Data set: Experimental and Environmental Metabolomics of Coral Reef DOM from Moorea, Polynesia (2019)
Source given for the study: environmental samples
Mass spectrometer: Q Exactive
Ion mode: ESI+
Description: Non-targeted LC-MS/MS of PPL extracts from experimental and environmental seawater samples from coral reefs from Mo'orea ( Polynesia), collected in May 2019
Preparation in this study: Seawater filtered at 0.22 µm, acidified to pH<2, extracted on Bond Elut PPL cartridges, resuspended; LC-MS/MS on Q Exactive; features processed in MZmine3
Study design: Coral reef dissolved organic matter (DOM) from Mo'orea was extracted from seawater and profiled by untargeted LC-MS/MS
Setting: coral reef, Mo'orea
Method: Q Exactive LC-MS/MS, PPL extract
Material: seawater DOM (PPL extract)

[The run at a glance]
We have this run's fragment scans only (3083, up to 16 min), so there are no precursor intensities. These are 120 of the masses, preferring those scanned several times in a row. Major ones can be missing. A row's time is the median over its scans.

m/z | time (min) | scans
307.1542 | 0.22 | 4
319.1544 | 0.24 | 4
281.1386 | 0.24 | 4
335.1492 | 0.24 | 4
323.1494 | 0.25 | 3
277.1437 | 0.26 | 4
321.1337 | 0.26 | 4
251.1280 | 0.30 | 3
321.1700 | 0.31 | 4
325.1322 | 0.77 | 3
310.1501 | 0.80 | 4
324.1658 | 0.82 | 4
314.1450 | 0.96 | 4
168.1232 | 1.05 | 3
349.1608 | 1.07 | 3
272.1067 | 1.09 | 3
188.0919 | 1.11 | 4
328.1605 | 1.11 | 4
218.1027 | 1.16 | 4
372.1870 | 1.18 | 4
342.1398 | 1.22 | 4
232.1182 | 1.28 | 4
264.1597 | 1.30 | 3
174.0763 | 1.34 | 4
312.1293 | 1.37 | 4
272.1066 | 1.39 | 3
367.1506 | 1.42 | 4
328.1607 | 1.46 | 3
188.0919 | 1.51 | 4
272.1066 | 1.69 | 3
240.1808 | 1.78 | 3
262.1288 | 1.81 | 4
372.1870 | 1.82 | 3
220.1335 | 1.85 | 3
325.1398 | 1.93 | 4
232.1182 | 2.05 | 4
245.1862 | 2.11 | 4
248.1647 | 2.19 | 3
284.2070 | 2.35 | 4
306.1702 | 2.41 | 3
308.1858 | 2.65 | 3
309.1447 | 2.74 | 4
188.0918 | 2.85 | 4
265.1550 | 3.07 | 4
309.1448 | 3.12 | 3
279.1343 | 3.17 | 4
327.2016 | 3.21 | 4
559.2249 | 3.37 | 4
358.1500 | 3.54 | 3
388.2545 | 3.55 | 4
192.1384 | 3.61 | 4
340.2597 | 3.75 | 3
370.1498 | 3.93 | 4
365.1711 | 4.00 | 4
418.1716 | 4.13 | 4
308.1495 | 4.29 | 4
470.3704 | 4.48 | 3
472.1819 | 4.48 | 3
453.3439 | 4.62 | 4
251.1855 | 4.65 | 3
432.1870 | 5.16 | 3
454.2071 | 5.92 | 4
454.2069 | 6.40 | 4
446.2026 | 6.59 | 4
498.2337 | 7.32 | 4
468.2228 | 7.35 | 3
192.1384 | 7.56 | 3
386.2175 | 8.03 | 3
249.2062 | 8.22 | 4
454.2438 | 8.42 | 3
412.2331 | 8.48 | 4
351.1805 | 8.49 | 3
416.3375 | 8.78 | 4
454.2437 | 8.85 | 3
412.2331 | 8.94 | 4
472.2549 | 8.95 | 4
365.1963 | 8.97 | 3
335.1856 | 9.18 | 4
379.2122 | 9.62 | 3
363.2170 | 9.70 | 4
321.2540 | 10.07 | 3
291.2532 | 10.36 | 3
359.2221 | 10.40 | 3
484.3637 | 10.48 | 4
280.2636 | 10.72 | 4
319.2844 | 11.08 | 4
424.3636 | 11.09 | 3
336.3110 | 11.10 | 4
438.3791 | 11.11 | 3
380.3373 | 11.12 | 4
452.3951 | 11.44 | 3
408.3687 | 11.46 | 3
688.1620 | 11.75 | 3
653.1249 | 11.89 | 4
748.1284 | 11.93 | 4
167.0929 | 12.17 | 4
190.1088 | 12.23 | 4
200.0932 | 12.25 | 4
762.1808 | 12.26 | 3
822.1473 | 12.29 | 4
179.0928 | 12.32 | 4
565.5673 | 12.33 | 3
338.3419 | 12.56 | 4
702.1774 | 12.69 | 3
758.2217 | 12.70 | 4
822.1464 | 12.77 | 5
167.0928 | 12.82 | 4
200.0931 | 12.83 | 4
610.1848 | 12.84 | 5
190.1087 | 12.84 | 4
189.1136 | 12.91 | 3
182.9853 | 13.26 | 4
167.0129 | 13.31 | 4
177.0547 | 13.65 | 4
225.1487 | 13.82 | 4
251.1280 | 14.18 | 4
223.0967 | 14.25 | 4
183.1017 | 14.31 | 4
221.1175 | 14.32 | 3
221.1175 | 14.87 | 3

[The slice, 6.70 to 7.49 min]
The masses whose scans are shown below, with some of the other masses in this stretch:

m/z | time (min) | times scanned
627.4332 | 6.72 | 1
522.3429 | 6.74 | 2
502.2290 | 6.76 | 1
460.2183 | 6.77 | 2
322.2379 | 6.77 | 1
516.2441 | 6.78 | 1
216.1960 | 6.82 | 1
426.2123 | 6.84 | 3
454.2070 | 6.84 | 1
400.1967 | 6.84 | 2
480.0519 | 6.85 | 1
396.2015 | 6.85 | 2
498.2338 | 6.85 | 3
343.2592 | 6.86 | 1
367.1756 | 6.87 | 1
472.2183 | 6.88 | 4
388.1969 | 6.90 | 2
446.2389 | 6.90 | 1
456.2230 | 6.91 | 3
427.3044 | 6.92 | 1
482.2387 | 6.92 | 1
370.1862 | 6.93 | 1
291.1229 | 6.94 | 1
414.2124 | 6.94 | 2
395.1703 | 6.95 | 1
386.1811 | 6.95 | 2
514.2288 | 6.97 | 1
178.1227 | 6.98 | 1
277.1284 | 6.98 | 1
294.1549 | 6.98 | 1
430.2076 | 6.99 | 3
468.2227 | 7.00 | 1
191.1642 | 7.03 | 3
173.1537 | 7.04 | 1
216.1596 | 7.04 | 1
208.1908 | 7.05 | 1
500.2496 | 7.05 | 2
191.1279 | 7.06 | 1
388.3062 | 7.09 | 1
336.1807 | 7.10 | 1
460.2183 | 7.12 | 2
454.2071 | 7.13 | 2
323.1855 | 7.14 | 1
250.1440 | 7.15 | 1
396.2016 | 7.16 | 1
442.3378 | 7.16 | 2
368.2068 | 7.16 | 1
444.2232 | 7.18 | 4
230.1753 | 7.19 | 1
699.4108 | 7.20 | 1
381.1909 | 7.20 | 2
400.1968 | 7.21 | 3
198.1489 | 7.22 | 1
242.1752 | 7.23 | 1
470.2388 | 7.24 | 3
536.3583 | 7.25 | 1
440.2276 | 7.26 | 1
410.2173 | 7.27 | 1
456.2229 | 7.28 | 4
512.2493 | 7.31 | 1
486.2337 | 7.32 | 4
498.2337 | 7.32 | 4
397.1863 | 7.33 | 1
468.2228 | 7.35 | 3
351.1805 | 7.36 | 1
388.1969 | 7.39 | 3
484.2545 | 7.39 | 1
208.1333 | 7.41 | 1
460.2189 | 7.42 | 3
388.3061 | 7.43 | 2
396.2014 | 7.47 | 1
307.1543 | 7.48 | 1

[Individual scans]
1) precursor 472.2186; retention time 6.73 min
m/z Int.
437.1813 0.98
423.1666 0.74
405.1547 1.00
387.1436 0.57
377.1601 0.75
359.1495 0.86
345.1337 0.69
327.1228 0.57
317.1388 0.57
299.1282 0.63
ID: C22H34NO10+; most likely C22H30O10 as [M+NH4]+. No structure assigned.
Peak assignments:
- 437.1813 C22H29O9+
- 423.1666 C21H27O9+
- 405.1547 C21H25O8+
- 387.1436 C21H23O7+
- 377.1601 C20H25O7+
- 359.1495 C20H23O6+
- 345.1337 C19H21O6+
- 327.1228 C19H19O5+

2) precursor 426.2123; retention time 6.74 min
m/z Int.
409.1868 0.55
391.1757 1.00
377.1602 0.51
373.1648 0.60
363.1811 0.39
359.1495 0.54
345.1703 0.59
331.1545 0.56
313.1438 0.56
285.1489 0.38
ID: C21H32NO8+; most likely C21H28O8 as [M+NH4]+. No structure assigned.
Peak assignments:
- 409.1868 C21H29O8+
- 391.1757 C21H27O7+
- 377.1602 C20H25O7+
- 373.1648 C21H25O6+
- 363.1811 C20H27O6+
- 359.1495 C20H23O6+
- 345.1703 C20H25O5+
- 331.1545 C19H23O5+
- 313.1438 C19H21O4+
- 285.1489 C18H21O3+

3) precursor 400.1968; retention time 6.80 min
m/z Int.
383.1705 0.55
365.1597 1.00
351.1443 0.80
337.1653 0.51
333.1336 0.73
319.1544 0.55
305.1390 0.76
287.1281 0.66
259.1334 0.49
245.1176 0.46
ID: C19H30NO8+; most likely C19H26O8 as [M+NH4]+. No structure assigned.
Peak assignments:
- 383.1705 C19H27O8+
- 365.1597 C19H25O7+
- 351.1443 C18H23O7+
- 337.1653 C18H25O6+
- 333.1336 C18H21O6+
- 319.1544 C18H23O5+
- 305.1390 C17H21O5+
- 287.1281 C17H19O4+
- 259.1334 C16H19O3+

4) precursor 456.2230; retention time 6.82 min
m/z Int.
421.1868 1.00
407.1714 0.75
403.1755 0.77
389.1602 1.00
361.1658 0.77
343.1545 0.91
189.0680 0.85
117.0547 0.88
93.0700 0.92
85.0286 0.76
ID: C22H34NO9+; most likely C22H30O9 as [M+NH4]+. No structure assigned.
Peak assignments:
- 421.1868 C22H29O8+
- 407.1714 C21H27O8+
- 403.1755 C22H27O7+
- 389.1602 C21H25O7+
- 361.1658 C20H25O6+
- 343.1545 C20H23O5+
- 117.0547 C5H9O3+
- 93.0700 C7H9+
- 85.0286 C4H5O2+

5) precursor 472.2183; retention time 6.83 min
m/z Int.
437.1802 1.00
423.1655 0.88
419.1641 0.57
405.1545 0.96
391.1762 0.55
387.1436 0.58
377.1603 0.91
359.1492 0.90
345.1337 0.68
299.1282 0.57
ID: C22H34NO10+; most likely C22H30O10 as [M+NH4]+. No structure assigned.
Peak assignments:
- 437.1802 C22H29O9+
- 423.1655 C21H27O9+
- 405.1545 C21H25O8+
- 391.1762 C21H27O7+
- 387.1436 C21H23O7+
- 377.1603 C20H25O7+
- 359.1492 C20H23O6+
- 345.1337 C19H21O6+

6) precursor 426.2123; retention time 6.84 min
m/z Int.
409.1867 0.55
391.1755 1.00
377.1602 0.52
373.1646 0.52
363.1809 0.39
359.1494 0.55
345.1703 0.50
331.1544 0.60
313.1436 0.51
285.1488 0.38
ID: C21H32NO8+; most likely C21H28O8 as [M+NH4]+. No structure assigned.
Peak assignments:
- 409.1867 C21H29O8+
- 391.1755 C21H27O7+
- 377.1602 C20H25O7+
- 373.1646 C21H25O6+
- 363.1809 C20H27O6+
- 359.1494 C20H23O6+
- 345.1703 C20H25O5+
- 331.1544 C19H23O5+
- 313.1436 C19H21O4+
- 285.1488 C18H21O3+

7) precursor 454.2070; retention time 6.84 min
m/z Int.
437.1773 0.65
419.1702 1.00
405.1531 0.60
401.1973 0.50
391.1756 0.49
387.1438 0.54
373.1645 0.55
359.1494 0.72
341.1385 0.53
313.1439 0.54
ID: C22H32NO9+; most likely C22H28O9 as [M+NH4]+. No structure assigned.
Peak assignments:
- 419.1702 C22H27O8+
- 391.1756 C21H27O7+
- 387.1438 C21H23O7+
- 373.1645 C21H25O6+
- 359.1494 C20H23O6+
- 341.1385 C20H21O5+
- 313.1439 C19H21O4+

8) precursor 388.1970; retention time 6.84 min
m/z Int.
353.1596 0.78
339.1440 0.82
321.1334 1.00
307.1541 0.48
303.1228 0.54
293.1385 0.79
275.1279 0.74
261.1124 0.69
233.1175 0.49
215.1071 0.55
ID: Composition C18H30NO8+; not identified further.
Peak assignments:
- 353.1596 C18H25O7+
- 339.1440 C17H23O7+
- 321.1334 C17H21O6+
- 307.1541 C17H23O5+
- 303.1228 C17H19O5+
- 293.1385 C16H21O5+
- 275.1279 C16H19O4+
- 261.1124 C15H17O4+

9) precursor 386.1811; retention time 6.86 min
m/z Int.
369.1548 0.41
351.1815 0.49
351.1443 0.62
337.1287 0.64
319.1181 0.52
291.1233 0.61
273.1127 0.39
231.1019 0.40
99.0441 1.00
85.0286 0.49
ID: C18H28NO8+; most likely C18H24O8 as [M+NH4]+. No structure assigned.
Peak assignments:
- 369.1548 C18H25O8+
- 351.1443 C18H23O7+
- 337.1287 C17H21O7+
- 319.1181 C17H19O6+
- 291.1233 C16H19O5+
- 273.1127 C16H17O4+
- 99.0441 C5H7O2+
- 85.0286 C4H5O2+

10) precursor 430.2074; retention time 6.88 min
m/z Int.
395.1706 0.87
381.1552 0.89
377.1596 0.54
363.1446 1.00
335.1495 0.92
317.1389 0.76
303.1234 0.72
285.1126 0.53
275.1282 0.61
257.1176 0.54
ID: C20H32NO9+; most likely C20H28O9 as [M+NH4]+. No structure assigned.
Peak assignments:
- 395.1706 C20H27O8+
- 381.1552 C19H25O8+
- 377.1596 C20H25O7+
- 363.1446 C19H23O7+
- 335.1495 C18H23O6+
- 317.1389 C18H21O5+
- 303.1234 C17H19O5+
- 285.1126 C17H17O4+

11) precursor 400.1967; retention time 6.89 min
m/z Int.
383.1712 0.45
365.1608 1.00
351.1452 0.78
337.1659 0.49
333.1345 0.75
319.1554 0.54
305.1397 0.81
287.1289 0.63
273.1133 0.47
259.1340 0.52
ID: C19H30NO8+; most likely C19H26O8 as [M+NH4]+. No structure assigned.
Peak assignments:
- 383.1712 C19H27O8+
- 365.1608 C19H25O7+
- 351.1452 C18H23O7+
- 337.1659 C18H25O6+
- 333.1345 C18H21O6+
- 305.1397 C17H21O5+
- 287.1289 C17H19O4+
- 273.1133 C16H17O4+
- 259.1340 C16H19O3+

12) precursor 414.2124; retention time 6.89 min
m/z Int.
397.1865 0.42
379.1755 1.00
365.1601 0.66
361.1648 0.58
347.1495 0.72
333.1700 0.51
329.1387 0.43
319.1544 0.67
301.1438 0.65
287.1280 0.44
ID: C20H32NO8+; most likely C20H28O8 as [M+NH4]+. No structure assigned.
Peak assignments:
- 397.1865 C20H29O8+
- 379.1755 C20H27O7+
- 365.1601 C19H25O7+
- 361.1648 C20H25O6+
- 347.1495 C19H23O6+
- 333.1700 C19H25O5+
- 329.1387 C19H21O5+
- 319.1544 C18H23O5+
- 301.1438 C18H21O4+
- 287.1280 C17H19O4+

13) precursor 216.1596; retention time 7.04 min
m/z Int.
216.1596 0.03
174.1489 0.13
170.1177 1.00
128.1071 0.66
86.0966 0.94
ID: [M+H]+ of C11H21NO3: Ethyl 3-(N-butylacetamido)propionate, CCCCN(CCC(=O)OCC)C(C)=O. Likely class: Carboxylic acids and derivatives.
Peak assignments:
- 216.1596 C11H22NO3+ precursor
- 174.1489 C9H20NO2+
- 170.1177 C9H16NO2+
- 128.1071 C7H14NO+
- 86.0966 C5H12N+
Possible structures for C11H21NO3 [M+H]+ (probability):
- Ethyl 3-(N-butylacetamido)propionate, CCCCN(CCC(=O)OCC)C(C)=O 96%
- something else 4%

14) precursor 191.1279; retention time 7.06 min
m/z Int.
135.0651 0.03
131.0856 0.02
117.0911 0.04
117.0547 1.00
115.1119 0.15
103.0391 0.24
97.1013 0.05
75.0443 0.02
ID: C9H19O4+; most likely C9H18O4 as [M+H]+. No structure assigned.
Peak assignments:
- 117.0547 C5H9O3+
- 115.1119 C7H15O+
- 103.0391 C4H7O3+
- 97.1013 C7H13+

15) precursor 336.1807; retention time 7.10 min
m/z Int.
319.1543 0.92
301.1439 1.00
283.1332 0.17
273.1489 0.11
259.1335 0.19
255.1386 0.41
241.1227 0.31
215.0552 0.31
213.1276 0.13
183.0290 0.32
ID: Composition C18H26NO5+; not identified further.
Peak assignments:
- 319.1543 C18H23O5+
- 301.1439 C18H21O4+
- 283.1332 C18H19O3+
- 273.1489 C17H21O3+
- 259.1335 C16H19O3+
- 255.1386 C17H19O2+
- 241.1227 C16H17O2+
- 213.1276 C15H17O+
- 183.0290 C8H7O5+

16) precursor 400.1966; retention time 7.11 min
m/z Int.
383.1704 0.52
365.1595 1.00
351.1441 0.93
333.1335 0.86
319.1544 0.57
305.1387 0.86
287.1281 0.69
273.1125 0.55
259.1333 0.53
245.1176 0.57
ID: C19H30NO8+; most likely C19H26O8 as [M+NH4]+. No structure assigned.
Peak assignments:
- 383.1704 C19H27O8+
- 365.1595 C19H25O7+
- 351.1441 C18H23O7+
- 333.1335 C18H21O6+
- 319.1544 C18H23O5+
- 305.1387 C17H21O5+
- 287.1281 C17H19O4+
- 273.1125 C16H17O4+
- 259.1333 C16H19O3+

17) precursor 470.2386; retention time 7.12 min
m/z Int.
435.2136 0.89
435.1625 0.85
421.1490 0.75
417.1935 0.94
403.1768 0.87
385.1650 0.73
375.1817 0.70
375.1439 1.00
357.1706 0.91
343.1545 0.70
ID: C23H36NO9+; most likely C23H32O9 as [M+NH4]+. No structure assigned.
Peak assignments:
- 403.1768 C22H27O7+
- 385.1650 C22H25O6+
- 375.1817 C21H27O6+
- 375.1439 C20H23O7+
- 357.1706 C21H25O5+
- 343.1545 C20H23O5+

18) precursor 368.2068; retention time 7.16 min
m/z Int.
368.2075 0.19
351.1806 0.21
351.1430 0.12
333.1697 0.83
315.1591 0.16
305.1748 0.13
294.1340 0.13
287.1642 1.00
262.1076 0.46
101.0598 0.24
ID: C19H30NO6+; most likely C19H26O6 as [M+NH4]+. No structure assigned.
Peak assignments:
- 368.2075 C19H30NO6+ precursor
- 351.1806 C19H27O6+
- 333.1697 C19H25O5+
- 315.1591 C19H23O4+
- 305.1748 C18H25O4+
- 294.1340 C15H20NO5+
- 287.1642 C18H23O3+
- 101.0598 C5H9O2+

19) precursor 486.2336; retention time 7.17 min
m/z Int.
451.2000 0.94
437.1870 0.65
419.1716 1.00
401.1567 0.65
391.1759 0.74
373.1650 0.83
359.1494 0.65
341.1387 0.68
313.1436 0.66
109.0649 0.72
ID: C23H36NO10+; most likely C23H32O10 as [M+NH4]+. No structure assigned.
Peak assignments:
- 419.1716 C22H27O8+
- 391.1759 C21H27O7+
- 373.1650 C21H25O6+
- 359.1494 C20H23O6+
- 341.1387 C20H21O5+
- 109.0649 C7H9O+

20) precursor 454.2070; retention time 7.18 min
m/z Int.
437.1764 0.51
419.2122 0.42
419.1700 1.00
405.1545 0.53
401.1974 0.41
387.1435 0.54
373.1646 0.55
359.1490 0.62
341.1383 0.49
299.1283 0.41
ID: C22H32NO9+; most likely C22H28O9 as [M+NH4]+. No structure assigned.
Peak assignments:
- 419.1700 C22H27O8+
- 405.1545 C21H25O8+
- 387.1435 C21H23O7+
- 373.1646 C21H25O6+
- 359.1490 C20H23O6+
- 341.1383 C20H21O5+

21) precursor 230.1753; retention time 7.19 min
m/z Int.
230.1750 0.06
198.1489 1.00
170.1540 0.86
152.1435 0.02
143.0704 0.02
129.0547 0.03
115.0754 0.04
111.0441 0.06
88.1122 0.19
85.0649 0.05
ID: C12H24NO3+; most likely C12H23NO3 as [M+H]+. No structure assigned. Likely class: Fatty Acyls.
Peak assignments:
- 230.1750 C12H24NO3+ precursor
- 198.1489 C11H20NO2+
- 170.1540 C10H20NO+
- 111.0441 C6H7O2+
- 88.1122 C5H14N+
- 85.0649 C5H9O+

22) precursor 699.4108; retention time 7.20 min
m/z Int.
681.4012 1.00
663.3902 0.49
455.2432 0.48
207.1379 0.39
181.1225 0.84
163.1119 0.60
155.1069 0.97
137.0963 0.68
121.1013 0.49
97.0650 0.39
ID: Best ion formula, uncertain: C40H59O10+.
Peak assignments:
- 681.4012 C40H57O9+
- 663.3902 C40H55O8+
- 455.2432 C27H35O6+
- 207.1379 C13H19O2+
- 181.1225 C11H17O2+
- 163.1119 C11H15O+
- 155.1069 C9H15O2+
- 137.0963 C9H13O+
- 121.1013 C9H13+
- 97.0650 C6H9O+

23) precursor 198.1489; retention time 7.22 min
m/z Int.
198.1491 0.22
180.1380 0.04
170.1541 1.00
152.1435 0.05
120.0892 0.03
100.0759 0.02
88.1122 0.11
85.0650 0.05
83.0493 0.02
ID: Composition C11H20NO2+; not identified further. May be an in-source fragment.
Peak assignments:
- 198.1491 C11H20NO2+ precursor
- 170.1541 C10H20NO+
- 152.1435 C10H18N+
- 88.1122 C5H14N+
- 85.0650 C5H9O+

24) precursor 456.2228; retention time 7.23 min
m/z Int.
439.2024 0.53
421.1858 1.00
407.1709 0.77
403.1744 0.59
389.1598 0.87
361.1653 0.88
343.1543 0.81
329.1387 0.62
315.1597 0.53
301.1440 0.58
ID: C22H34NO9+; most likely C22H30O9 as [M+NH4]+. No structure assigned.
Peak assignments:
- 421.1858 C22H29O8+
- 407.1709 C21H27O8+
- 389.1598 C21H25O7+
- 361.1653 C20H25O6+
- 343.1543 C20H23O5+
- 329.1387 C19H21O5+
- 315.1597 C19H23O4+

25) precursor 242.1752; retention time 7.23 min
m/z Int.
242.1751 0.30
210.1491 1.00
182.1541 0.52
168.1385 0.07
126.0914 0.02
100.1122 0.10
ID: C13H24NO3+; most likely C13H23NO3 as [M+H]+. No structure assigned.
Peak assignments:
- 242.1751 C13H24NO3+ precursor
- 210.1491 C12H20NO2+
- 182.1541 C11H20NO+
- 168.1385 C10H18NO+
- 100.1122 C6H14N+

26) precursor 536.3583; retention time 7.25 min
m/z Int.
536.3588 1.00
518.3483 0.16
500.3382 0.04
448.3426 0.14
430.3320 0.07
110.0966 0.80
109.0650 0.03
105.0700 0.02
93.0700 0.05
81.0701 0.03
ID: Composition C30H50NO7+; not identified further.
Peak assignments:
- 536.3588 C30H50NO7+ precursor
- 518.3483 C30H48NO6+
- 500.3382 C30H46NO5+
- 448.3426 C27H46NO4+
- 430.3320 C27H44NO3+
- 110.0966 C7H12N+
- 93.0700 C7H9+

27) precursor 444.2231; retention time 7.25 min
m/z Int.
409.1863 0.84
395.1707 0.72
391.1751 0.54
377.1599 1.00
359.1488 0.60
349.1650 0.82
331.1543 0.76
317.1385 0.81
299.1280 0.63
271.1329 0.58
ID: C21H34NO9+; most likely C21H30O9 as [M+NH4]+. No structure assigned.
Peak assignments:
- 409.1863 C21H29O8+
- 395.1707 C20H27O8+
- 391.1751 C21H27O7+
- 377.1599 C20H25O7+
- 359.1488 C20H23O6+
- 349.1650 C19H25O6+
- 331.1543 C19H23O5+
- 317.1385 C18H21O5+
- 299.1280 C18H19O4+

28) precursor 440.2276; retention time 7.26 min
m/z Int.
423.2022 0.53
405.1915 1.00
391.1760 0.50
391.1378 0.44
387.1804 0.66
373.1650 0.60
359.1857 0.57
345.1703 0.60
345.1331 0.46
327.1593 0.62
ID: C22H34NO8+; most likely C22H30O8 as [M+NH4]+. No structure assigned.
Peak assignments:
- 423.2022 C22H31O8+
- 405.1915 C22H29O7+
- 391.1760 C21H27O7+
- 387.1804 C22H27O6+
- 373.1650 C21H25O6+
- 359.1857 C21H27O5+
- 345.1703 C20H25O5+
- 345.1331 C19H21O6+
- 327.1593 C20H23O4+

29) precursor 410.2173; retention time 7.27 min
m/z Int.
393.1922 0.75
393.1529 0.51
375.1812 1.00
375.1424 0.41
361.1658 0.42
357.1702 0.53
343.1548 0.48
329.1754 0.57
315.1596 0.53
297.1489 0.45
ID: C21H32NO7+; most likely C21H28O7 as [M+NH4]+. No structure assigned.
Peak assignments:
- 393.1922 C21H29O7+
- 375.1812 C21H27O6+
- 361.1658 C20H25O6+
- 357.1702 C21H25O5+
- 343.1548 C20H23O5+
- 329.1754 C20H25O4+
- 315.1596 C19H23O4+
- 297.1489 C19H21O3+

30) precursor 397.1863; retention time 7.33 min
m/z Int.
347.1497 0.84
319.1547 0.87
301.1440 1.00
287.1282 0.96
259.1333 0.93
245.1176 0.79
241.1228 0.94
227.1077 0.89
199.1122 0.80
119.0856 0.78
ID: C20H29O8+; most likely C20H28O8 as [M+H]+. No structure assigned.
Peak assignments:
- 347.1497 C19H23O6+
- 319.1547 C18H23O5+
- 301.1440 C18H21O4+
- 287.1282 C17H19O4+
- 259.1333 C16H19O3+
- 245.1176 C15H17O3+
- 199.1122 C14H15O+
- 119.0856 C9H11+

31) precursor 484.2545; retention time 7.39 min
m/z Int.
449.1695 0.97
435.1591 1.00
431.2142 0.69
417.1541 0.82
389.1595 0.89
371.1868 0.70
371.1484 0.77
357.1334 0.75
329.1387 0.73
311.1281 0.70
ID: C24H38NO9+; most likely C24H34O9 as [M+NH4]+. No structure assigned.

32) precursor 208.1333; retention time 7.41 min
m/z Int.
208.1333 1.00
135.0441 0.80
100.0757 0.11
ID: Composition C12H18NO2+; not identified further.
Peak assignments:
- 208.1333 C12H18NO2+ precursor
- 135.0441 C8H7O2+
- 100.0757 C5H10NO+

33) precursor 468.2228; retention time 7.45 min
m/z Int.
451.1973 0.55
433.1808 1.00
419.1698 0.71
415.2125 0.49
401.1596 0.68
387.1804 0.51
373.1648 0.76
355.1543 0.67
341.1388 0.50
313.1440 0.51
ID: C23H34NO9+; most likely C23H30O9 as [M+NH4]+. No structure assigned.
Peak assignments:
- 451.1973 C23H31O9+
- 419.1698 C22H27O8+
- 401.1596 C22H25O7+
- 387.1804 C22H27O6+
- 373.1648 C21H25O6+
- 355.1543 C21H23O5+
- 341.1388 C20H21O5+

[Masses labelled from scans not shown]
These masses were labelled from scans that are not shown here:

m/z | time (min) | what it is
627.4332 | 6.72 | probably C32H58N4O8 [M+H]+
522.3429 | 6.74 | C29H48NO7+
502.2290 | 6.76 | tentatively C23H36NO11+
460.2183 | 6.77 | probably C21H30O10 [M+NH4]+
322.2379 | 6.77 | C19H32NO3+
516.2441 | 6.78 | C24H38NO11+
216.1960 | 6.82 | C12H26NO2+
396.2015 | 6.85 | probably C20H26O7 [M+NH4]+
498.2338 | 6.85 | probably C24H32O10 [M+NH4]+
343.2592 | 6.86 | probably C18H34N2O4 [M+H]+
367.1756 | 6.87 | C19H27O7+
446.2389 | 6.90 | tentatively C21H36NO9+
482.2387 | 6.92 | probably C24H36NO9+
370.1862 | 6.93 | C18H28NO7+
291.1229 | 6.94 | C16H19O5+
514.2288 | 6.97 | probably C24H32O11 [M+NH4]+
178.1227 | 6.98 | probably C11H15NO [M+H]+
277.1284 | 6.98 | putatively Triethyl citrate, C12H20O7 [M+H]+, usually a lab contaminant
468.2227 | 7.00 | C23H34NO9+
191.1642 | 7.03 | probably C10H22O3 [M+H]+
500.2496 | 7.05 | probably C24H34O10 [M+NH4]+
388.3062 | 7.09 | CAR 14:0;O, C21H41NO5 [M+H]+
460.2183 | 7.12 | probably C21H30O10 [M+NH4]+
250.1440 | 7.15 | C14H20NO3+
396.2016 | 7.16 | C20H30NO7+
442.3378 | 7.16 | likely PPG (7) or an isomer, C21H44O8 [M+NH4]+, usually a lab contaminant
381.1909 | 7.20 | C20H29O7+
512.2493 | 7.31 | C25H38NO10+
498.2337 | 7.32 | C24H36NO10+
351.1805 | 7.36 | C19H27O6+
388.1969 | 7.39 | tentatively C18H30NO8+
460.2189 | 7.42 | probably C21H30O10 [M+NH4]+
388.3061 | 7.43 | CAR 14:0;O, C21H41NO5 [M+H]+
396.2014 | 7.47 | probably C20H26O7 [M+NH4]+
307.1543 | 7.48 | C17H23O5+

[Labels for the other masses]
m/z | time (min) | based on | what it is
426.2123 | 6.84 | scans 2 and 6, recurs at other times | probably C21H28O8 [M+NH4]+ (perhaps background, or a peak's tail)
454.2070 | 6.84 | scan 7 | probably C22H28O9 [M+NH4]+
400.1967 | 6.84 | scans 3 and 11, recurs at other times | probably C19H26O8 [M+NH4]+ (perhaps background, or a peak's tail)
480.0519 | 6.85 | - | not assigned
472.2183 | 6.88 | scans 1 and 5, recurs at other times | probably C22H30O10 [M+NH4]+ (perhaps background, or a peak's tail)
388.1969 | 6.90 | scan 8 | C18H30NO8+
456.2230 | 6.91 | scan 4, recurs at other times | probably C22H30O9 [M+NH4]+ (perhaps background, or a peak's tail)
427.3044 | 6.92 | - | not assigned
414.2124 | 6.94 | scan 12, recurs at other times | probably C20H28O8 [M+NH4]+ (perhaps background, or a peak's tail)
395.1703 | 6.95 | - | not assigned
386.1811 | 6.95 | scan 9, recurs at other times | probably C18H24O8 [M+NH4]+ (perhaps background, or a peak's tail)
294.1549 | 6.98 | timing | probably [M+NH4]+ of the molecule that gives 277.1284 (putatively Triethyl citrate), usually a lab contaminant
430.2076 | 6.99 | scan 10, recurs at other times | probably C20H28O9 [M+NH4]+ (perhaps background, or a peak's tail)
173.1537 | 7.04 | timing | probably [M+H-H2O]+ of the molecule that gives 191.1642 (C10H22O3)
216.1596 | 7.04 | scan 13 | Ethyl 3-(N-butylacetamido)propionate, C11H21NO3 [M+H]+
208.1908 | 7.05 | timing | probably [M+NH4]+ of the molecule that gives 191.1642 (C10H22O3)
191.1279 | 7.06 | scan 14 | probably C9H18O4 [M+H]+
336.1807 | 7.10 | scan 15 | C18H26NO5+
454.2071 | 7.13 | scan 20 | probably C22H28O9 [M+NH4]+
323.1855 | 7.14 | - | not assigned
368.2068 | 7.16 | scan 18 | probably C19H26O6 [M+NH4]+
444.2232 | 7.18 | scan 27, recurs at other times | probably C21H30O9 [M+NH4]+ (perhaps background, or a peak's tail)
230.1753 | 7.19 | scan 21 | probably C12H23NO3 [M+H]+
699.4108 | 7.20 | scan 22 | tentatively C40H59O10+
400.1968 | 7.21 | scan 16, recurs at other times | probably C19H26O8 [M+NH4]+ (perhaps background, or a peak's tail)
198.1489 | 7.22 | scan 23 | C11H20NO2+
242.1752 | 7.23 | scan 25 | probably C13H23NO3 [M+H]+
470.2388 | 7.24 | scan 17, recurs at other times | probably C23H32O9 [M+NH4]+ (perhaps background, or a peak's tail)
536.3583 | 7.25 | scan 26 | C30H50NO7+
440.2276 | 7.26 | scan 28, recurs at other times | probably C22H30O8 [M+NH4]+ (perhaps background, or a peak's tail)
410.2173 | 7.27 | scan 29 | probably C21H28O7 [M+NH4]+
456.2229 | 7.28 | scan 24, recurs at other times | probably C22H30O9 [M+NH4]+ (perhaps background, or a peak's tail)
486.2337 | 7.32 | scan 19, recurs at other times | probably C23H32O10 [M+NH4]+ (perhaps background, or a peak's tail)
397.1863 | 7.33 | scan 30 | probably C20H28O8 [M+H]+
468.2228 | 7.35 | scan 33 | probably C23H30O9 [M+NH4]+
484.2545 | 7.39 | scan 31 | probably C24H34O9 [M+NH4]+
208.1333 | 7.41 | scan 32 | C12H18NO2+

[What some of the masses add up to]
- At 6.98 min, 2 masses probably come from one molecule, putatively Triethyl citrate (C12H20O7), usually a lab contaminant: 277.1284 [M+H]+ and 294.1549 [M+NH4]+.
- At 7.03 min, 3 masses probably come from one molecule, C10H22O3: 191.1642 [M+H]+, 208.1908 [M+NH4]+ and 173.1537 [M+H-H2O]+.